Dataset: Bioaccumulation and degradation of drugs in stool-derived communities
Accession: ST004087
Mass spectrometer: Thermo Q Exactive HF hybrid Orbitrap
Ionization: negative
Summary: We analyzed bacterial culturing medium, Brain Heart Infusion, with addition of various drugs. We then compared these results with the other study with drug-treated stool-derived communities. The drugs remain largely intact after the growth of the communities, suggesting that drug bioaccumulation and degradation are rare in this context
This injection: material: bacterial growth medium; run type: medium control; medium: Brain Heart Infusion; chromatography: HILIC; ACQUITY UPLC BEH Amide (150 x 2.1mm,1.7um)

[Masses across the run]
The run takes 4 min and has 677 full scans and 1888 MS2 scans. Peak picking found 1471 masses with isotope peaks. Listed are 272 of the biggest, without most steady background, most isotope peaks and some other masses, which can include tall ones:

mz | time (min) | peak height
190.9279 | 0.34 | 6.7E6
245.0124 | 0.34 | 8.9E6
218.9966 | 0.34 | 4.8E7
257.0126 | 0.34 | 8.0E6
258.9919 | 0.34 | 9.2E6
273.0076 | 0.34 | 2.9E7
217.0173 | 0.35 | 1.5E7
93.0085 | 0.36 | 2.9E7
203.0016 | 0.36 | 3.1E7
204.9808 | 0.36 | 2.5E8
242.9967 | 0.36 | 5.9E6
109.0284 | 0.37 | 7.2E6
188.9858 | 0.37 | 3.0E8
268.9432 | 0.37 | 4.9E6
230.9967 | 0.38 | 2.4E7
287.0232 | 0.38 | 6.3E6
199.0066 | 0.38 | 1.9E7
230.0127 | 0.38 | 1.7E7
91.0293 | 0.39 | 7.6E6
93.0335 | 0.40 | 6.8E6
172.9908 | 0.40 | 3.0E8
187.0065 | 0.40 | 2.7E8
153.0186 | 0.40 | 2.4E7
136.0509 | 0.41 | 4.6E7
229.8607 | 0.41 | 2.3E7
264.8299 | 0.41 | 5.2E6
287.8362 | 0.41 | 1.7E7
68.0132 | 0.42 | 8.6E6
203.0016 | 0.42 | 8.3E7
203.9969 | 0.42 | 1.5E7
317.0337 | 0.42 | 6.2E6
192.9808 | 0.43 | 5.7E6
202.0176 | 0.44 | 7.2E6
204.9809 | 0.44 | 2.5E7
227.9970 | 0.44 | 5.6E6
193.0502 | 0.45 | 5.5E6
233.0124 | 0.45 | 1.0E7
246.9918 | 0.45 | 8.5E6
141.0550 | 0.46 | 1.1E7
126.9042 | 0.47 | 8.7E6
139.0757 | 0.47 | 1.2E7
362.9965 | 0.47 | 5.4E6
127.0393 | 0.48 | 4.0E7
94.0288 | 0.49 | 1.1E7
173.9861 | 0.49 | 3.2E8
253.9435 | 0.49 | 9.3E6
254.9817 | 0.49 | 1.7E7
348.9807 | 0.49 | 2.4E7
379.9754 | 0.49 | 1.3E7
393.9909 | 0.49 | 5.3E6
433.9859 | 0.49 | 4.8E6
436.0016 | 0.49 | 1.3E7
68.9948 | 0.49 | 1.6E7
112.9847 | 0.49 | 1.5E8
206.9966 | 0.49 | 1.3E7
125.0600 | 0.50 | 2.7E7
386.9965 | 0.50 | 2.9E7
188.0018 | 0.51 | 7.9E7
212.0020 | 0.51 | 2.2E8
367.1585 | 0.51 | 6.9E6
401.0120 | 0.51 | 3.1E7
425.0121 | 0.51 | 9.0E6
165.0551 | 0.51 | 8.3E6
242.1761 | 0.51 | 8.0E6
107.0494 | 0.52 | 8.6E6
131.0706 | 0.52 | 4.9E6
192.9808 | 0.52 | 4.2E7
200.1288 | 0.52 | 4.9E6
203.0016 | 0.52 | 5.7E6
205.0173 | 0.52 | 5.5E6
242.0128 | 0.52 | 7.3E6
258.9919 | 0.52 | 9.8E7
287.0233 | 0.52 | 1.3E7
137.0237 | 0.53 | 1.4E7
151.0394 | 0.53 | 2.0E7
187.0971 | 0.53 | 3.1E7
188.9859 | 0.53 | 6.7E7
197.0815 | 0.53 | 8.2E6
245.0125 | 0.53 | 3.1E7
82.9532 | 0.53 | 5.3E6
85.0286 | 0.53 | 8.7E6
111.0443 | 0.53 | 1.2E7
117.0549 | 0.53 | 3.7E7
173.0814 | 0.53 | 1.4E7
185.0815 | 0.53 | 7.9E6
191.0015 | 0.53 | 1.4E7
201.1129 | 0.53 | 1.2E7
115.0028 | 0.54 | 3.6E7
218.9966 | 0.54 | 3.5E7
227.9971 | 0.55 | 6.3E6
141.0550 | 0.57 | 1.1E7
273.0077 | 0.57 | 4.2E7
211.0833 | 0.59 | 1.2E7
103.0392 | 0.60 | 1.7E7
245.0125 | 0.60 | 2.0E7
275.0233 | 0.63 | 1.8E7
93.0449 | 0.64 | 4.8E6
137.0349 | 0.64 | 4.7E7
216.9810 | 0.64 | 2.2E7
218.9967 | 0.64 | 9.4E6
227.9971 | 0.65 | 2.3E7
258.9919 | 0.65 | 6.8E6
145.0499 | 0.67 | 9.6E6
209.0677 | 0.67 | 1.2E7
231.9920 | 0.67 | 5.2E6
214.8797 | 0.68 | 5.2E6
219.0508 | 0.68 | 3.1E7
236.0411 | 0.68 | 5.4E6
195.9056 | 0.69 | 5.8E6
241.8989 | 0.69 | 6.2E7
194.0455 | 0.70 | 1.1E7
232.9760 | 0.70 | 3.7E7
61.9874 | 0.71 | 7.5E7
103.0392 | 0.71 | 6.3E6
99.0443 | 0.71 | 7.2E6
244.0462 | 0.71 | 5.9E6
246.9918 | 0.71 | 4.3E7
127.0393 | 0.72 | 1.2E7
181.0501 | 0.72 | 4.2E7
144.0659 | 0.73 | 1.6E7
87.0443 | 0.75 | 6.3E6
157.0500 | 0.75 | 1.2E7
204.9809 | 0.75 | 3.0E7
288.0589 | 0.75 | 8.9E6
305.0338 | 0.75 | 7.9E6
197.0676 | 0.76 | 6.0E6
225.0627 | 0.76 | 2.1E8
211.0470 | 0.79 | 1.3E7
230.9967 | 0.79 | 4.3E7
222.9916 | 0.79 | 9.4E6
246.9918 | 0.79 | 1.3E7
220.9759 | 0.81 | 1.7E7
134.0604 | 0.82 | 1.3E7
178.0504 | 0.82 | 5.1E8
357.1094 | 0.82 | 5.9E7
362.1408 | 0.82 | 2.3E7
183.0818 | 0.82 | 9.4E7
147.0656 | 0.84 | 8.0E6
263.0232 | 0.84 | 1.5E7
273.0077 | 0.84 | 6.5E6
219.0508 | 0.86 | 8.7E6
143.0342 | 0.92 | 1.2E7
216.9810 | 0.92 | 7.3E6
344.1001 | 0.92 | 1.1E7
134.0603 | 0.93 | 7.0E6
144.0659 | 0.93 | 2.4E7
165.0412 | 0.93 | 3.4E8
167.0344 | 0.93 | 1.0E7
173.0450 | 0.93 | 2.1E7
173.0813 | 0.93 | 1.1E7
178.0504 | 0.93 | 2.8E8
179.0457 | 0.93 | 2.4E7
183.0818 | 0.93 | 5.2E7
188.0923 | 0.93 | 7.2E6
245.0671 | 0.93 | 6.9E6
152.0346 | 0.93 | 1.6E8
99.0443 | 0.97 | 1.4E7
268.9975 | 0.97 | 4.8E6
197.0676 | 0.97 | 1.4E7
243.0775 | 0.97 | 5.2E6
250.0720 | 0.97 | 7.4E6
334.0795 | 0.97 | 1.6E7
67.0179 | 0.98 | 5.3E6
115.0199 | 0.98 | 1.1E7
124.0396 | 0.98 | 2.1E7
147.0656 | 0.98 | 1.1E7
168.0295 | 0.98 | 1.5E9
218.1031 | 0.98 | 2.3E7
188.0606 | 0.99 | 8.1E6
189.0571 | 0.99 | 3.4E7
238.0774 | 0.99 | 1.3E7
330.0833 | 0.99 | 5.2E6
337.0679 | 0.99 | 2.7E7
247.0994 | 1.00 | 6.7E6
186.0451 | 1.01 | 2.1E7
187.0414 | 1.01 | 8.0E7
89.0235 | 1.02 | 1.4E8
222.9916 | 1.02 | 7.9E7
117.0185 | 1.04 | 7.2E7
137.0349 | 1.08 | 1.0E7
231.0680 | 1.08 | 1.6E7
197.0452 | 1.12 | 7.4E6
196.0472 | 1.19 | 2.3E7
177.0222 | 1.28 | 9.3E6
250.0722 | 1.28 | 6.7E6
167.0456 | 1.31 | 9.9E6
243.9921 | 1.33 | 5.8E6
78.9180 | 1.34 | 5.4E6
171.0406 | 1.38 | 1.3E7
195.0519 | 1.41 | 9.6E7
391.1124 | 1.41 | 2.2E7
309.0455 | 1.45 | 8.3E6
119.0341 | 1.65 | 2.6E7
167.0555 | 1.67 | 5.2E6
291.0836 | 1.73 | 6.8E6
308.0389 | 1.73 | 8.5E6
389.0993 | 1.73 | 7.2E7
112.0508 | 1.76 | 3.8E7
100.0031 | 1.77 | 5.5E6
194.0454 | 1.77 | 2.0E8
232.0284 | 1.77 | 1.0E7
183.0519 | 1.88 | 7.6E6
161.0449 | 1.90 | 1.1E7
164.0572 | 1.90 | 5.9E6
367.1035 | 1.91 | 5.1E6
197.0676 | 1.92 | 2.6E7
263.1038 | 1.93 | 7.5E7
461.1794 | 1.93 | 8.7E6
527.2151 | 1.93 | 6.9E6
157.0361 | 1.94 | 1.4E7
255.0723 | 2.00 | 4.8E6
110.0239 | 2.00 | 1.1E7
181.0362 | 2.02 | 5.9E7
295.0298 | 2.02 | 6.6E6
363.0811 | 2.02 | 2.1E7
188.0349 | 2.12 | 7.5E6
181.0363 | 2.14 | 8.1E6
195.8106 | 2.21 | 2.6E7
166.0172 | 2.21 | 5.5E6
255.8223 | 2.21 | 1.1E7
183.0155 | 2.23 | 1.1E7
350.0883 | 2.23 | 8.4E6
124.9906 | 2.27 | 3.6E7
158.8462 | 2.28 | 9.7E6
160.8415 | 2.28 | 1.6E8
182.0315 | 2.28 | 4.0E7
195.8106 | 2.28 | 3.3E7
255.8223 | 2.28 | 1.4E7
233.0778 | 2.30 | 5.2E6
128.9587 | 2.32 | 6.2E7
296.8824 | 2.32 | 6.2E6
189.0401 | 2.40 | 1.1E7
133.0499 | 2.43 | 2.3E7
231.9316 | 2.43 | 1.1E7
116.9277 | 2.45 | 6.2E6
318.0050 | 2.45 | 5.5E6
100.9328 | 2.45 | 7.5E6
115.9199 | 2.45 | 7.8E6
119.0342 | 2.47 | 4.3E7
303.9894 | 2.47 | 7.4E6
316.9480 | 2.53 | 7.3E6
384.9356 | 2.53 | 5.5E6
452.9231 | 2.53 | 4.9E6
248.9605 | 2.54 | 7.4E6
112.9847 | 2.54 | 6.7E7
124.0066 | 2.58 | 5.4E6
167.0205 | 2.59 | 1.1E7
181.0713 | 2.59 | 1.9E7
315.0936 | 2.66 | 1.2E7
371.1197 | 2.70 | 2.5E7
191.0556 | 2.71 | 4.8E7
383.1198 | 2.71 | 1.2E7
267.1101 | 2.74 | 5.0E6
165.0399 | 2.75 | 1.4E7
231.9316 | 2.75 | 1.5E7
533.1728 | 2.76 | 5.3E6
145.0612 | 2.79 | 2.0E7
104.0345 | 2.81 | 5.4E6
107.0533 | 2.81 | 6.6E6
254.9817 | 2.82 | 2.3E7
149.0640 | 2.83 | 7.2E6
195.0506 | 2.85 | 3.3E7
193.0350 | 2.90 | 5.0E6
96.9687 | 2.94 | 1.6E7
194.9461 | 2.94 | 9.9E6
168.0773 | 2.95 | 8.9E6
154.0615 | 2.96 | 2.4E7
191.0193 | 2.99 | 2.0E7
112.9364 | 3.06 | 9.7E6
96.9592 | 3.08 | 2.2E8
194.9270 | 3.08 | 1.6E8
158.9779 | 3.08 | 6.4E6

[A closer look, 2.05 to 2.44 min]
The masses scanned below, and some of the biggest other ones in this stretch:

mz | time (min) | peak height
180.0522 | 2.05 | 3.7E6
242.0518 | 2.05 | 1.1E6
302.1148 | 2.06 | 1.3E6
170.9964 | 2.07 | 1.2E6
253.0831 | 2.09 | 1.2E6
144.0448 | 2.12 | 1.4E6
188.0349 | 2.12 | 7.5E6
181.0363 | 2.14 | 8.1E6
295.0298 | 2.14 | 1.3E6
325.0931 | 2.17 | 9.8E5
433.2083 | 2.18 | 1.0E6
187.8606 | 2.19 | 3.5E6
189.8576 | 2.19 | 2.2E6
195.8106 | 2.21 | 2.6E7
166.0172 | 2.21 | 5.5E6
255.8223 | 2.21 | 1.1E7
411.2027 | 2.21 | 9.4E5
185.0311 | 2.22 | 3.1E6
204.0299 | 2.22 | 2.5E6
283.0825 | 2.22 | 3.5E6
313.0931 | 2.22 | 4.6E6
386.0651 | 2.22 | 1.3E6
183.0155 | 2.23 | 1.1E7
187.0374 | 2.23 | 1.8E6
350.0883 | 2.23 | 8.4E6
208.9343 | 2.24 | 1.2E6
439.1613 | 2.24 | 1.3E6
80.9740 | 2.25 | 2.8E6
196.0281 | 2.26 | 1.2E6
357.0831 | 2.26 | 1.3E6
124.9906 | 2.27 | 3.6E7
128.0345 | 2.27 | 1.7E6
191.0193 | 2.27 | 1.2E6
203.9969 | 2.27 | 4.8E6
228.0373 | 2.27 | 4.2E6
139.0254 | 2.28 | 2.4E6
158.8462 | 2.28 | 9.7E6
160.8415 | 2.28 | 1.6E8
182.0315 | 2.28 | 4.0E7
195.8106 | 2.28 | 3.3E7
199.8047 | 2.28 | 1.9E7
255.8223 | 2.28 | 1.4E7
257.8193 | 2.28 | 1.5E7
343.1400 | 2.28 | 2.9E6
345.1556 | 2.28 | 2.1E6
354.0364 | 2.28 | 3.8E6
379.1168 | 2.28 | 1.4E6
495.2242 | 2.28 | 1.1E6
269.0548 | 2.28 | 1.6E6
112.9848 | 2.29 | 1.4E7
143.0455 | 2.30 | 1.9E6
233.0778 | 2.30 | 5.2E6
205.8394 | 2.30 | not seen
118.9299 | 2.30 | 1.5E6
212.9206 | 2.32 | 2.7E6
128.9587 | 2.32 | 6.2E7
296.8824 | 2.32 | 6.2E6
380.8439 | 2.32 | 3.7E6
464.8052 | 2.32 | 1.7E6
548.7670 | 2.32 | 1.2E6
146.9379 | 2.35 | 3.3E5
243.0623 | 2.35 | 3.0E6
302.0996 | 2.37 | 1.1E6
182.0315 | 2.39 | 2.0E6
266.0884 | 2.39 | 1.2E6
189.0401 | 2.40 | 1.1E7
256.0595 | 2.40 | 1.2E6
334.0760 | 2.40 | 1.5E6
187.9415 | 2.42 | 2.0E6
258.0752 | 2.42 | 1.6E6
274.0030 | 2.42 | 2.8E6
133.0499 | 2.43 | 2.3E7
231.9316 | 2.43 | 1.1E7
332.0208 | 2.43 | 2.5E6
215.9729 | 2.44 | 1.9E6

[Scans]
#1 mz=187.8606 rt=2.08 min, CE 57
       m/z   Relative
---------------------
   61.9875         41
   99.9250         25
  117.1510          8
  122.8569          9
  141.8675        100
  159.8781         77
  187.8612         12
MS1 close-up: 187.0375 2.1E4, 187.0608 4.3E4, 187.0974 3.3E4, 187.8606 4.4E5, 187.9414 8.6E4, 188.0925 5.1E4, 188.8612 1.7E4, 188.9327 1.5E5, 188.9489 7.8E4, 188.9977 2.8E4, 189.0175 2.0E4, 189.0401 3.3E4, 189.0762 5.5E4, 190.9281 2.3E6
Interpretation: Reads as inorganic or metal-containing ion. Confidence 0.80.

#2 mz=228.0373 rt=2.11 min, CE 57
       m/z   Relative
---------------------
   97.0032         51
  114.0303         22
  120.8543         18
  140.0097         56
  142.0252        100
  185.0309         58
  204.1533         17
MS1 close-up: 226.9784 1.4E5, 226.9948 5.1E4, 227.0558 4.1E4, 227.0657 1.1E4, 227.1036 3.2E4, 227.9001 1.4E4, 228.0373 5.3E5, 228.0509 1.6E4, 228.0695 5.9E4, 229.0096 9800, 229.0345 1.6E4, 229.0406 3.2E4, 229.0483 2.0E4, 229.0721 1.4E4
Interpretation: Tentative composition C6H6N5O5-. Confidence 0.71.
Fragment ions:
m/z 97.0032 C3HN2O2-
m/z 114.0303 C3H4N3O2-
m/z 140.0097 C4H2N3O3- (C2H4N2O2 lost)
m/z 142.0252 C4H4N3O3- (C2H2N2O2 lost)
m/z 185.0309 C5H5N4O4- (HNCO lost)

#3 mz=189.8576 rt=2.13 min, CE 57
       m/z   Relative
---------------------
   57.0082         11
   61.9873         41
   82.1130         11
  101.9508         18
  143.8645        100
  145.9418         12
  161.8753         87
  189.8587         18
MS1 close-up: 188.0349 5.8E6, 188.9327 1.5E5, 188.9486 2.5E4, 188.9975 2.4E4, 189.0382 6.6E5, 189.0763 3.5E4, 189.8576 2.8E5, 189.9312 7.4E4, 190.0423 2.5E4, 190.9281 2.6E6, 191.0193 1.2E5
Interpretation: Reads as inorganic or metal-containing ion. A better scan would help confirm this. Confidence 0.78.

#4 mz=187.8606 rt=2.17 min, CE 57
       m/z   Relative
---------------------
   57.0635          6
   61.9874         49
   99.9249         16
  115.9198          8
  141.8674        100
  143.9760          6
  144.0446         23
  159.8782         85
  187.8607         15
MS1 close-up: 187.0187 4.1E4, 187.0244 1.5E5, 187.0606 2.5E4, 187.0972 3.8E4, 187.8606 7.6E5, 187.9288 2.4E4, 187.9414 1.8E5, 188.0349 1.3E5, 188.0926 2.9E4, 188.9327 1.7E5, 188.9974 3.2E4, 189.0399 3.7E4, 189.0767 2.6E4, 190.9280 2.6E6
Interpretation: Reads as inorganic or metal-containing ion. Confidence 0.80.

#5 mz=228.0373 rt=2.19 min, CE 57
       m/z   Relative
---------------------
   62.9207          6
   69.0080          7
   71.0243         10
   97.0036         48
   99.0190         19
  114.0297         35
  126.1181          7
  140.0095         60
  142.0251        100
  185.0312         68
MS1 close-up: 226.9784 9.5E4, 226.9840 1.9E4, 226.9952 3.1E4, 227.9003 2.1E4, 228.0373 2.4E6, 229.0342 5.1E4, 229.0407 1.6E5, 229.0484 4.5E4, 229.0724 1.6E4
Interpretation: Tentative composition C6H6N5O5-. Confidence 0.71.
Fragment ions:
m/z 69.0080 C2HN2O-
m/z 71.0243 C2H3N2O-
m/z 97.0036 C3HN2O2-
m/z 99.0190 C3H3N2O2-
m/z 114.0297 C3H4N3O2-
m/z 140.0095 C4H2N3O3- (C2H4N2O2 lost)
m/z 142.0251 C4H4N3O3- (C2H2N2O2 lost)
m/z 185.0312 C5H5N4O4- (HNCO lost)

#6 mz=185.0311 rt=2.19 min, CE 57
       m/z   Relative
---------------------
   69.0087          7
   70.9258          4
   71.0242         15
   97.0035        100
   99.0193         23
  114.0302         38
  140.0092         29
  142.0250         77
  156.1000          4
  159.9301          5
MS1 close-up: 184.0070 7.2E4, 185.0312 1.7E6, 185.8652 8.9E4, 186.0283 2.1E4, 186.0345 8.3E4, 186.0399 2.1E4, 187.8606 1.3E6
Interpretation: Tentative composition C5H5N4O4-. Confidence 0.80.
Fragment ions:
m/z 69.0087 C2HN2O-
m/z 71.0242 C2H3N2O-
m/z 97.0035 C3HN2O2- (C2H4N2O2 lost)
m/z 99.0193 C3H3N2O2- (C2H2N2O2 lost)
m/z 114.0302 C3H4N3O2- (C2HNO2 lost)
m/z 140.0092 C4H2N3O3- (CH3NO lost)
m/z 142.0250 C4H4N3O3- (HNCO lost)

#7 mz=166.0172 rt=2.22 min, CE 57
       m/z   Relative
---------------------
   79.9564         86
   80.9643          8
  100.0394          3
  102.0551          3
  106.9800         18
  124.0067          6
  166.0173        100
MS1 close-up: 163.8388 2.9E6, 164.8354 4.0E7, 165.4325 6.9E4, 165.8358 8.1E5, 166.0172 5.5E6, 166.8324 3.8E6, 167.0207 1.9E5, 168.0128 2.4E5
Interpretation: Reads as inorganic or metal-containing ion. Confidence 0.80.

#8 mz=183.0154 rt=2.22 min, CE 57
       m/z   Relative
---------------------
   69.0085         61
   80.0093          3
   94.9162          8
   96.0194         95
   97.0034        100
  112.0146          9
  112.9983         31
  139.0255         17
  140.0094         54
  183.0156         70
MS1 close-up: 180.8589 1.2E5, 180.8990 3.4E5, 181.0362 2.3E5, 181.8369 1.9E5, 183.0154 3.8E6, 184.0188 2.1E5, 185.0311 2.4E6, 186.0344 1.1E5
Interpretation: Likely formula C5H4N4O4 ([M-H]-, ion C5H3N4O4-). Confidence 1.00.
Fragment ions:
m/z 69.0085 C2HN2O-
m/z 96.0194 C3H2N3O- (C2HNO3 lost)
m/z 97.0034 C3HN2O2- (C2H2N2O2 lost)
m/z 112.0146 C3H2N3O2- (C2HNO2 lost)
m/z 112.9983 C3HN2O3- (C2H2N2O lost)
m/z 139.0255 C4H3N4O2- (CO2 lost)
m/z 140.0094 C4H2N3O3- (HNCO lost)
m/z 183.0156 C5H3N4O4- precursor

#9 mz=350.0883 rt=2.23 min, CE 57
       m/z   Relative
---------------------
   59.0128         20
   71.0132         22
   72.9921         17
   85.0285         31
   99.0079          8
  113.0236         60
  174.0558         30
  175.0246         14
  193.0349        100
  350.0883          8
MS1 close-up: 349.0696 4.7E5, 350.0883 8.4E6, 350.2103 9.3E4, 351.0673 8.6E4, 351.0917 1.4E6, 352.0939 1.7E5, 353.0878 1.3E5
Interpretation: Likely formula C16H17NO8 ([M-H]-, ion C16H16NO8-). Confidence 0.97.
Chance of each structure for C16H17NO8 [M-H]-:
14% Indolylacetylglucuronide, O=C(Cc1c[nH]c2ccccc12)OC1OC(C(=O)O)C(O)C(O)C1O
86% not listed
Fragment ions:
m/z 59.0128 C2H3O2-
m/z 71.0132 C3H3O2-
m/z 72.9921 C2HO3-
m/z 85.0285 C4H5O2-
m/z 99.0079 C4H3O3-
m/z 113.0236 C5H5O3-
m/z 174.0558 C10H8NO2-
m/z 175.0246 C6H7O6-
m/z 193.0349 C6H9O7-
m/z 350.0883 C16H16NO8- precursor

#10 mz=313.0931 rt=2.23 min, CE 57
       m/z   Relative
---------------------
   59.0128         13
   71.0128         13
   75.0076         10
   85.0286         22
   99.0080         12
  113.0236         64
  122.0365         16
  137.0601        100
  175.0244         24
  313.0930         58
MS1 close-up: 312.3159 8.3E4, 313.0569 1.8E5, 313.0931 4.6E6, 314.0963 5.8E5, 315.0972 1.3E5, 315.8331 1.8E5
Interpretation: Tentative composition C14H17O8-. Confidence 0.89.
Fragment ions:
m/z 59.0128 C2H3O2-
m/z 71.0128 C3H3O2-
m/z 75.0076 C2H3O3-
m/z 85.0286 C4H5O2-
m/z 99.0080 C4H3O3-
m/z 113.0236 C5H5O3-
m/z 137.0601 C8H9O2-
m/z 175.0244 C6H7O6-
m/z 313.0930 C14H17O8- precursor

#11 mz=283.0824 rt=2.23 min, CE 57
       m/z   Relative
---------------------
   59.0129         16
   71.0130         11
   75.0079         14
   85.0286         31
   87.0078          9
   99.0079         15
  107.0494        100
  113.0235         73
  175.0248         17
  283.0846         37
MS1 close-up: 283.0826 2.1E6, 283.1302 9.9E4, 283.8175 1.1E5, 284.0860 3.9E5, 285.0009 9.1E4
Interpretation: [M-H]-, C13H16O7, C1(C(=O)O)OC(Oc2ccc(C)cc2)C(O)C(O)C1O, P-cresol glucuronide [level 2] Isomers are not excluded. Compound class: Organic oxygen compounds > Organooxygen compounds.
Fragment ions:
m/z 59.0129 C2H3O2-
m/z 71.0130 C3H3O2-
m/z 75.0079 C2H3O3-
m/z 85.0286 C4H5O2-
m/z 87.0078 C3H3O3-
m/z 99.0079 C4H3O3-
m/z 107.0494 C7H7O-
m/z 113.0235 C5H5O3-
m/z 175.0248 C6H7O6-

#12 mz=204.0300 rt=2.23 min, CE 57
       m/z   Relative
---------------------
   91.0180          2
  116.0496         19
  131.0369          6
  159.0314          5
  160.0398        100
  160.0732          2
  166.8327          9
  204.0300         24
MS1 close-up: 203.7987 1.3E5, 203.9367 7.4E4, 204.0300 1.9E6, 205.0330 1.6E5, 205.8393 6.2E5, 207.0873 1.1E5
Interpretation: Likely formula C10H7NO4 ([M-H]-, ion C10H6NO4-). Confidence 0.99. Class: Quinolines and derivatives.
Fragment ions:
m/z 116.0496 C8H6N- (C2O4 lost)
m/z 160.0398 C9H6NO2- (CO2 lost)
m/z 204.0300 C10H6NO4- precursor

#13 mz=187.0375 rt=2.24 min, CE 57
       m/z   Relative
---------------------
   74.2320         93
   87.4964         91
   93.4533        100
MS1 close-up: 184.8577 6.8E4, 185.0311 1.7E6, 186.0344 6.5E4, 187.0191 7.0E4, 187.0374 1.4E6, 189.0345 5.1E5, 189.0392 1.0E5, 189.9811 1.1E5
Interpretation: Tentative composition C5H5N4O4-. The selected precursor is its M+2 isotope peak.

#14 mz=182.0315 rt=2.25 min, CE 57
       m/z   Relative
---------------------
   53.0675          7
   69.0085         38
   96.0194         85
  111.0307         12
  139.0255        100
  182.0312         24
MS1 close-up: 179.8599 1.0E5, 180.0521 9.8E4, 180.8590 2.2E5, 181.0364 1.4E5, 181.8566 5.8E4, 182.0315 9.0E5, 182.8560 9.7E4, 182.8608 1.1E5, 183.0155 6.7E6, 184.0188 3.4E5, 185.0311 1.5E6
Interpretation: Likely formula C5H5N5O3 ([M-H]-, ion C5H4N5O3-). Confidence 0.99.
Chance of each structure for C5H5N5O3 [M-H]-:
21% Spiroiminodihydantoin, NC1=NC2(NC(=O)NC2=O)C(=O)N1
9% 5-amino-3,7-dihydropurine-2,6,8-trione, NC12NC(=O)N=C1NC(=O)NC2=O
6% 2-amino-4-hydroxy-1,9-dihydropurine-6,8-dione, NC1=NC2(O)NC(=O)N=C2C(=O)N1
64% not listed
Fragment ions:
m/z 69.0085 C2HN2O-
m/z 96.0194 C3H2N3O- (C2H2N2O2 lost)
m/z 139.0255 C4H3N4O2- (HNCO lost)
m/z 182.0312 C5H4N5O3- precursor

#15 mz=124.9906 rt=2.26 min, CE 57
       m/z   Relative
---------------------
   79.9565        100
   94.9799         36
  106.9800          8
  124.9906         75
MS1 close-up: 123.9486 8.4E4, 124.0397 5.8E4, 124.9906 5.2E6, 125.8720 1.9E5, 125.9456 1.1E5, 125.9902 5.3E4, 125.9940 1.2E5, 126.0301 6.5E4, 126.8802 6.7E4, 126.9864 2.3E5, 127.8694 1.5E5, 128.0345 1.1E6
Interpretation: Likely Isethionic acid, O=S(=O)(O)CCO (C2H6O4S, [M-H]-). Confidence 0.89. Class: Organic sulfonic acids and derivatives.
Chance of each structure for C2H6O4S [M-H]-:
89% Isethionic acid, O=S(=O)(O)CCO
11% not listed
Fragment ions:
m/z 94.9799 CH3O3S- (CH2O lost)
m/z 106.9800 C2H3O3S- (H2O lost)
m/z 124.9906 C2H5O4S- precursor

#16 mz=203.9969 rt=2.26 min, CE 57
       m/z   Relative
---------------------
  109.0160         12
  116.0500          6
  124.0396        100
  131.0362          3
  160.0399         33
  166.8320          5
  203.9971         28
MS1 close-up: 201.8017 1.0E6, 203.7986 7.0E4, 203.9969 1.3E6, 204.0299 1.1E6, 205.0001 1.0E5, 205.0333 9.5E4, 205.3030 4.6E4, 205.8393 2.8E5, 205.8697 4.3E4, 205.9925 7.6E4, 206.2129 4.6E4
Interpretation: Likely formula C6H7NO5S ([M-H]-, ion C6H6NO5S-). Confidence 0.92. Class: Organic sulfuric acids and derivatives.
Chance of each structure for C6H7NO5S [M-H]-:
10% (3-amino-5-hydroxyphenyl) hydrogen sulfate, Nc1cc(O)cc(OS(=O)(=O)O)c1
90% not listed
Fragment ions:
m/z 124.0396 C6H6NO2- (SO3 lost)
m/z 203.9971 C6H6NO5S- precursor

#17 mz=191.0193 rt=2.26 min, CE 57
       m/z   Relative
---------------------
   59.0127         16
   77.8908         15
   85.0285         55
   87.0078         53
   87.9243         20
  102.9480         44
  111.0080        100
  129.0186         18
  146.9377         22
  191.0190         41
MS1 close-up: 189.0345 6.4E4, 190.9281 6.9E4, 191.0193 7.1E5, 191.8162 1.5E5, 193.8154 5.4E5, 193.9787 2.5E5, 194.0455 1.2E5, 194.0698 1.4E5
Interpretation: Level 3: C6H8O7 | [M-H]- | Citric acid or isomer | O=C(O)CC(O)(CC(=O)O)C(=O)O. (Organic acids and derivatives / Carboxylic acids and derivatives).
Fragment ions:
m/z 85.0285 C4H5O2-
m/z 87.0078 C3H3O3-
m/z 111.0080 C5H3O3- (CH4O4 lost)
m/z 129.0186 C5H5O4- (CH2O3 lost)
m/z 191.0190 C6H7O7- precursor

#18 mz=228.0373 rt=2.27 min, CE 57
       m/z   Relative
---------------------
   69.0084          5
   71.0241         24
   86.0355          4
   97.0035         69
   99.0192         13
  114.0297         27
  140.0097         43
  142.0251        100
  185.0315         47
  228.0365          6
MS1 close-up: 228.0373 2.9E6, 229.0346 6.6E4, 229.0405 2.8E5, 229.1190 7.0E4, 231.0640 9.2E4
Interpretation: Appears at about the same time as scan 14, and together they fit one molecule, C5H5N5O3, as [M-H]- there and [M+HCOO]- here. The ion is then C6H6N5O5-.
Fragment ions:
m/z 69.0084 C2HN2O-
m/z 71.0241 C2H3N2O-
m/z 97.0035 C3HN2O2-
m/z 99.0192 C3H3N2O2-
m/z 114.0297 C3H4N3O2-
m/z 140.0097 C4H2N3O3- (C2H4N2O2 lost)
m/z 142.0251 C4H4N3O3- (C2H2N2O2 lost)
m/z 185.0315 C5H5N4O4- (HNCO lost)
m/z 228.0365 C6H6N5O5- precursor

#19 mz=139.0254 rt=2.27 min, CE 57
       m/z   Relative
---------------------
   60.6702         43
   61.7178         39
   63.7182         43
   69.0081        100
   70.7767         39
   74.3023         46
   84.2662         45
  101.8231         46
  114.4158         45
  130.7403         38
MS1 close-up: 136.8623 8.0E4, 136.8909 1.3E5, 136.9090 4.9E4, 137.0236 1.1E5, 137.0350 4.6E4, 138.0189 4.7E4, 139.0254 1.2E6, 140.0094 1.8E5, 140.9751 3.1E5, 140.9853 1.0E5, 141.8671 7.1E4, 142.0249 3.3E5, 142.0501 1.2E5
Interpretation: Elutes with scan 14, whose fragments include this mass, so it may be a piece broken off in the ion source. Without that clue: Tentative composition C4H3N4O2-. Another ion of the same compound would help confirm this. Some main peaks are unassigned, so the spectrum may be mixed.

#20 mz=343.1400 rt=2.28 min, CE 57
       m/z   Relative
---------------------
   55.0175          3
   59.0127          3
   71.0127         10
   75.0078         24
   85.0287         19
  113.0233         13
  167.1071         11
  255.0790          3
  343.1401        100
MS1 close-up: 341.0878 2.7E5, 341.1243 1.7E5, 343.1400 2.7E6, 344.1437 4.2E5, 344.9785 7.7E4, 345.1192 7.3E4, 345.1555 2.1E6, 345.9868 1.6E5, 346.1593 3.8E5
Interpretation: Likely formula C16H24O8 ([M-H]-, ion C16H23O8-). Confidence 0.92.
Fragment ions:
m/z 55.0175 C3H3O-
m/z 59.0127 C2H3O2-
m/z 71.0127 C3H3O2-
m/z 75.0078 C2H3O3-
m/z 85.0287 C4H5O2-
m/z 113.0233 C5H5O3-
m/z 167.1071 C10H15O2-
m/z 343.1401 C16H23O8- precursor

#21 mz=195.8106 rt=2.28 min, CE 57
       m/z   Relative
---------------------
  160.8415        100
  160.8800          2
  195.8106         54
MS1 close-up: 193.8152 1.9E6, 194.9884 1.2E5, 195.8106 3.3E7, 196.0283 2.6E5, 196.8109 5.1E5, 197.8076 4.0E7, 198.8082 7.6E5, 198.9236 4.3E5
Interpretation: Reads as inorganic or metal-containing ion. Confidence 0.65.

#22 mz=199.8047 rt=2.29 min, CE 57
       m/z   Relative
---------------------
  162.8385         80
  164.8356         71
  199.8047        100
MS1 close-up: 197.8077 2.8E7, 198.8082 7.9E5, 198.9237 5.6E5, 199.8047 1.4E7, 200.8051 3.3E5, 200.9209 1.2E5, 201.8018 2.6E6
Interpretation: Reads as inorganic or metal-containing ion. Confidence 0.65.

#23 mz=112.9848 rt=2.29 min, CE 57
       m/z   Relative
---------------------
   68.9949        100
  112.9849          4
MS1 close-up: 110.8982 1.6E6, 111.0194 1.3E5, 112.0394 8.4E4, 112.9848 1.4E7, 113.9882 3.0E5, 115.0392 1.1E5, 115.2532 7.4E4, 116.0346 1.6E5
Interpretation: Tentatively Trifluoroacetic acid, O=C(O)C(F)(F)F (C2HF3O2, [M-H]-). Confidence 0.56. Class: Carboxylic acids and derivatives.
Chance of each structure for C2HF3O2 [M-H]-:
56% Trifluoroacetic acid, O=C(O)C(F)(F)F
4% 2,2-difluoro-2-hydroxyacetyl fluoride, O=C(F)C(O)(F)F
40% not listed
Fragment ions:
m/z 68.9949 CF3- (CO2 lost)
m/z 112.9849 C2F3O2- precursor

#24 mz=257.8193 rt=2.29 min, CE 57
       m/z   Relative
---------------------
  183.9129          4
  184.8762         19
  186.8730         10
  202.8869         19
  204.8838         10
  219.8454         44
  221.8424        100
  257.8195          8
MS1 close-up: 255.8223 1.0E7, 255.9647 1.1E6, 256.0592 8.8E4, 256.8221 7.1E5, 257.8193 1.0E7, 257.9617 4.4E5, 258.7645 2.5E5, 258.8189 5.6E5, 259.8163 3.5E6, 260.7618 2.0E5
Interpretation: Reads as inorganic or metal-containing ion. Confidence 0.80.

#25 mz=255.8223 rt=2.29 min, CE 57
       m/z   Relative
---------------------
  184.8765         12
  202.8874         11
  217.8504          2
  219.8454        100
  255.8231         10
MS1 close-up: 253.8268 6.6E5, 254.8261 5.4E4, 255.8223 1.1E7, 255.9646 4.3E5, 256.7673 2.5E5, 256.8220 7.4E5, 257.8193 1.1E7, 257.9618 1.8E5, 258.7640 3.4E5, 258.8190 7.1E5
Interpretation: Reads as inorganic or metal-containing ion. Confidence 0.80.

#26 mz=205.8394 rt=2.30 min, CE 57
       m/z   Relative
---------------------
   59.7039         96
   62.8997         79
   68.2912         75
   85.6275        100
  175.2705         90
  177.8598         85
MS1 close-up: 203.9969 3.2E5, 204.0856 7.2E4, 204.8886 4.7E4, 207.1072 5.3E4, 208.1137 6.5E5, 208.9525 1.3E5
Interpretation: Reads as inorganic or metal-containing ion. A better scan would help confirm this. Confidence 0.74.

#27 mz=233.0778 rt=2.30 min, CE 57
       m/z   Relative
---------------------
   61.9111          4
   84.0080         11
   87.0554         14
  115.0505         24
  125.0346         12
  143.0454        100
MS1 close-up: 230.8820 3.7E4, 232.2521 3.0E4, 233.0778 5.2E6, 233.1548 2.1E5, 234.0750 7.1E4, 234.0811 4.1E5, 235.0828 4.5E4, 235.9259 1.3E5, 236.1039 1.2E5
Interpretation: Tentatively O=CNCC(=O)NC1OC(CO)C(O)C1O (C8H14N2O6, [M-H]-). Confidence 0.54. Class: Carboxylic acids and derivatives.
Chance of each structure for C8H14N2O6 [M-H]-:
54% O=CNCC(=O)NC1OC(CO)C(O)C1O
3% NC(=O)CN(C=O)C1OC(CO)C(O)C1O
3% O=CNCC(=O)NC1OCC(O)C(O)C1O (in silico)
40% not listed
Fragment ions:
m/z 84.0080 C3H2NO2-
m/z 87.0554 C3H7N2O-
m/z 115.0505 C4H7N2O2-
m/z 125.0346 C5H5N2O2-
m/z 143.0454 C5H7N2O3- (C3H6O3 lost)

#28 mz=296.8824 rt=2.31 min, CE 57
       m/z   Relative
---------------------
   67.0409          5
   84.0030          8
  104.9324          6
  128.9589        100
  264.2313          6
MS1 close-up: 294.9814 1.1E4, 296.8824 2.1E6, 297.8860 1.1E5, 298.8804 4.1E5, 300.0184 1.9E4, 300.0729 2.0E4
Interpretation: Reads as inorganic or metal-containing ion. Confidence 0.65.

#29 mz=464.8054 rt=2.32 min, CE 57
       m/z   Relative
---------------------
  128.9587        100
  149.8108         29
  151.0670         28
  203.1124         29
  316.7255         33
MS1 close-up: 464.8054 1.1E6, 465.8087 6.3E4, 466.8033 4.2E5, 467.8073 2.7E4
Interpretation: Reads as inorganic or metal-containing ion. Confidence 0.65.

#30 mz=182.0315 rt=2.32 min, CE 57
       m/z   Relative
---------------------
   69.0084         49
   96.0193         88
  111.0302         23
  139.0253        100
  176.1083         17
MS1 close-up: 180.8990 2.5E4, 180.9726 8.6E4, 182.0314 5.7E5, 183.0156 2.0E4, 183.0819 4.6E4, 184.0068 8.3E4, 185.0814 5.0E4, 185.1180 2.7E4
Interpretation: Likely formula C5H5N5O3 ([M-H]-, ion C5H4N5O3-). Confidence 0.99.
Chance of each structure for C5H5N5O3 [M-H]-:
21% Spiroiminodihydantoin, NC1=NC2(NC(=O)NC2=O)C(=O)N1
9% 5-amino-3,7-dihydropurine-2,6,8-trione, NC12NC(=O)N=C1NC(=O)NC2=O
6% 2-amino-4-hydroxy-1,9-dihydropurine-6,8-dione, NC1=NC2(O)NC(=O)N=C2C(=O)N1
64% not listed
Fragment ions:
m/z 69.0084 C2HN2O-
m/z 96.0193 C3H2N3O- (C2H2N2O2 lost)
m/z 139.0253 C4H3N4O2- (HNCO lost)

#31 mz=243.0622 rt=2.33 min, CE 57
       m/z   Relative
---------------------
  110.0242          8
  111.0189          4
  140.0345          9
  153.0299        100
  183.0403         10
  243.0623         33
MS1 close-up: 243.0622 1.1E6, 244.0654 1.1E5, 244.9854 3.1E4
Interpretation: Neutral formula C9H12N2O6 ([M-H]-); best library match Pseudouridine, SMILES O=c1[nH]cc(C2OC(CO)C(O)C2O)c(=O)[nH]1. Class: Nucleosides, nucleotides, and analogues / Nucleoside and nucleotide analogues.
Fragment ions:
m/z 110.0242 C5H4NO2-
m/z 111.0189 C4H3N2O2- from *c1c[nH]c(=O)[nH]c1=O
m/z 140.0345 C6H6NO3-
m/z 153.0299 C6H5N2O3- (C3H6O3 lost)
m/z 183.0403 C7H7N2O4- (C2H4O2 lost)
m/z 243.0623 C9H11N2O6- precursor

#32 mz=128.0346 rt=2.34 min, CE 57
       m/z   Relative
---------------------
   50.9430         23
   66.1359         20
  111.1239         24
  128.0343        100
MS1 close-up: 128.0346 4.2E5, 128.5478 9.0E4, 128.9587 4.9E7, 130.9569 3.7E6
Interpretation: Tentative composition C5H6NO3-. A better scan would help confirm this.

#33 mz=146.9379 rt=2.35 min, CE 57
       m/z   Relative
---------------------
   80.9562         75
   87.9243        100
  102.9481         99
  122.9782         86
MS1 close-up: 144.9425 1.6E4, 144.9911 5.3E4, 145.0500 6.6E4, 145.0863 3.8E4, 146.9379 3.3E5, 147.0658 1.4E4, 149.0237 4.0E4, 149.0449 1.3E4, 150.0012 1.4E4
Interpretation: Reads as inorganic or metal-containing ion. Confidence 0.65.

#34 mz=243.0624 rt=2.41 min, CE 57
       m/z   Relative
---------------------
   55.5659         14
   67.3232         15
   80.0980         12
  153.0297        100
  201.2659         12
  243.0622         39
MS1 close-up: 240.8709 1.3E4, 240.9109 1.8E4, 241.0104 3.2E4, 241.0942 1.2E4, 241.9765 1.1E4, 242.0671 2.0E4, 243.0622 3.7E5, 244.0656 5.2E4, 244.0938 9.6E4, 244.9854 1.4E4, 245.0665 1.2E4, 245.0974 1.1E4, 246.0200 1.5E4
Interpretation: Likely Pseudouridine, O=c1[nH]cc(C2OC(CO)C(O)C2O)c(=O)[nH]1 (C9H12N2O6, [M-H]-). Confidence 0.88. Class: Nucleoside and nucleotide analogues. A better scan would help confirm this.
Chance of each structure for C9H12N2O6 [M-H]-:
88% Pseudouridine, O=c1[nH]cc(C2OC(CO)C(O)C2O)c(=O)[nH]1
12% not listed
Fragment ions:
m/z 153.0297 C6H5N2O3- (C3H6O3 lost)
m/z 243.0622 C9H11N2O6- precursor

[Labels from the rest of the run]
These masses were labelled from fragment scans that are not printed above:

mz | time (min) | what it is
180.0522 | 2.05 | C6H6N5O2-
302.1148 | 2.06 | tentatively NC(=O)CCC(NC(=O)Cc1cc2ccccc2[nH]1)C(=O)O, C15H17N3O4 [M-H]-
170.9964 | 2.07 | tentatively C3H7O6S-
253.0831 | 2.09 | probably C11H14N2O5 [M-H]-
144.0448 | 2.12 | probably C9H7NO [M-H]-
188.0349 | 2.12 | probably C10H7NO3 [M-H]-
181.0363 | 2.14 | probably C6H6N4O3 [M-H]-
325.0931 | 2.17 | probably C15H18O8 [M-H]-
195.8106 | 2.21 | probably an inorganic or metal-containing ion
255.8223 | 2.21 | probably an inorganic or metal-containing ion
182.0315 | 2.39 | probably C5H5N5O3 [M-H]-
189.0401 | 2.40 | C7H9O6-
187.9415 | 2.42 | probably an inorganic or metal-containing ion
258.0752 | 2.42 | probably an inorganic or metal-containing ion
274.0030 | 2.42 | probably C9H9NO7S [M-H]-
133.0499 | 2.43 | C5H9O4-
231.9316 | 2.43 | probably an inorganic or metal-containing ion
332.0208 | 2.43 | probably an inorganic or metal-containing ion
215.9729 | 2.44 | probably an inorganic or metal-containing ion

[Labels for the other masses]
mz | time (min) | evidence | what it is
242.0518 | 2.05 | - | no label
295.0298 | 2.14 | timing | probably [M+CF3COO]- of the molecule that gives 181.0363 (C6H6N4O3)
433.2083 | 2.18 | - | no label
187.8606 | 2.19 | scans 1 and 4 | probably an inorganic or metal-containing ion
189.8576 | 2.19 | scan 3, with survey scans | probably an isotope peak of 187.8606
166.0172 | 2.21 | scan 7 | probably an inorganic or metal-containing ion
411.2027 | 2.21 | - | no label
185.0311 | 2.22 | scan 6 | tentatively C5H5N4O4-
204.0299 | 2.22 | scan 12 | probably C10H7NO4 [M-H]-
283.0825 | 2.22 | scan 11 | putatively P-cresol glucuronide or an isomer, C13H16O7 [M-H]-
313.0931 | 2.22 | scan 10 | tentatively C14H17O8-
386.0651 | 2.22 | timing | probably [M+Cl]- of the molecule that gives 350.0883 (C16H17NO8)
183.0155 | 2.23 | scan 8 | probably C5H4N4O4 [M-H]-
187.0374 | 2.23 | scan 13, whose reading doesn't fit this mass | no label
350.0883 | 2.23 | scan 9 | probably C16H17NO8 [M-H]-
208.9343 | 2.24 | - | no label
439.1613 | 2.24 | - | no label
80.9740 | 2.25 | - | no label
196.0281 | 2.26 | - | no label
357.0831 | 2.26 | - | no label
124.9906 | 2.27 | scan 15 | likely Isethionic acid, C2H6O4S [M-H]-
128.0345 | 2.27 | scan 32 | tentatively C5H6NO3-
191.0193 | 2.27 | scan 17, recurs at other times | tentatively Citric acid or an isomer, C6H8O7 [M-H]- (perhaps background, or a peak's tail)
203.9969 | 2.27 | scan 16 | probably C6H7NO5S [M-H]-
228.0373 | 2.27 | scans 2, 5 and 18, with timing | probably [M+HCOO]- of the molecule that gives 182.0315 (C5H5N5O3)
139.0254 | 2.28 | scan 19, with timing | C4H3N4O2-, probably an in-source fragment of the molecule that gives 182.0315 (C5H5N5O3)
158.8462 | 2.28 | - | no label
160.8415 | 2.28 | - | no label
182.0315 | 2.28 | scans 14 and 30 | probably C5H5N5O3 [M-H]-
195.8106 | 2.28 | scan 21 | probably an inorganic or metal-containing ion
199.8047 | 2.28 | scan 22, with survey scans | probably an isotope peak of 197.8076
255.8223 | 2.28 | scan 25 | probably an inorganic or metal-containing ion
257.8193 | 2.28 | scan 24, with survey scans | probably an isotope peak of 255.8223
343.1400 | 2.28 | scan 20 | probably C16H24O8 [M-H]-
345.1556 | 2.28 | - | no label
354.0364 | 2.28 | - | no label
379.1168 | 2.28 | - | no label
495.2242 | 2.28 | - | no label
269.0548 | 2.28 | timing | probably [M+Cl]- of the molecule that gives 233.0778 (tentatively O=CNCC(=O)NC1OC(CO)C(O)C1O)
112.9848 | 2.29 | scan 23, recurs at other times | tentatively Trifluoroacetic acid, C2HF3O2 [M-H]-, usually a lab contaminant (perhaps background, or a peak's tail)
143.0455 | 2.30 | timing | probably an in-source fragment of the molecule that gives 233.0778 (tentatively O=CNCC(=O)NC1OC(CO)C(O)C1O)
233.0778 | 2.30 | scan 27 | tentatively O=CNCC(=O)NC1OC(CO)C(O)C1O, C8H14N2O6 [M-H]-
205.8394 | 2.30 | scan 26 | probably an inorganic or metal-containing ion (not in the survey scan, so doubtful)
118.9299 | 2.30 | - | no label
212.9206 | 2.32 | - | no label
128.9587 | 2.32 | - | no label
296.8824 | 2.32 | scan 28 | probably an inorganic or metal-containing ion
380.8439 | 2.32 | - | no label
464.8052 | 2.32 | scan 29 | probably an inorganic or metal-containing ion
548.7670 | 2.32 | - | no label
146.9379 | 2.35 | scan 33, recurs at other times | probably an inorganic or metal-containing ion (perhaps background, or a peak's tail)
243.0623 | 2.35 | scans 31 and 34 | putatively Pseudouridine, C9H12N2O6 [M-H]-
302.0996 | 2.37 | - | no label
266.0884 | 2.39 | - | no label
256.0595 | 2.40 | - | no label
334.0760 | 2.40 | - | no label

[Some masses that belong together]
- At 2.14 min, 2 masses probably come from one molecule, C6H6N4O3: 181.0363 [M-H]- and 295.0298 [M+CF3COO]-.
- At 2.23 min, 2 masses probably come from one molecule, C16H17NO8: 350.0883 [M-H]- and 386.0651 [M+Cl]-.
- At 2.28 min, 3 masses probably come from one molecule, C5H5N5O3: 182.0315 [M-H]-, 228.0373 [M+HCOO]- and 139.0254 fragment.
- At 2.30 min, 3 masses probably come from one molecule, tentatively O=CNCC(=O)NC1OC(CO)C(O)C1O (C8H14N2O6): 233.0778 [M-H]-, 269.0548 [M+Cl]- and 143.0455 fragment.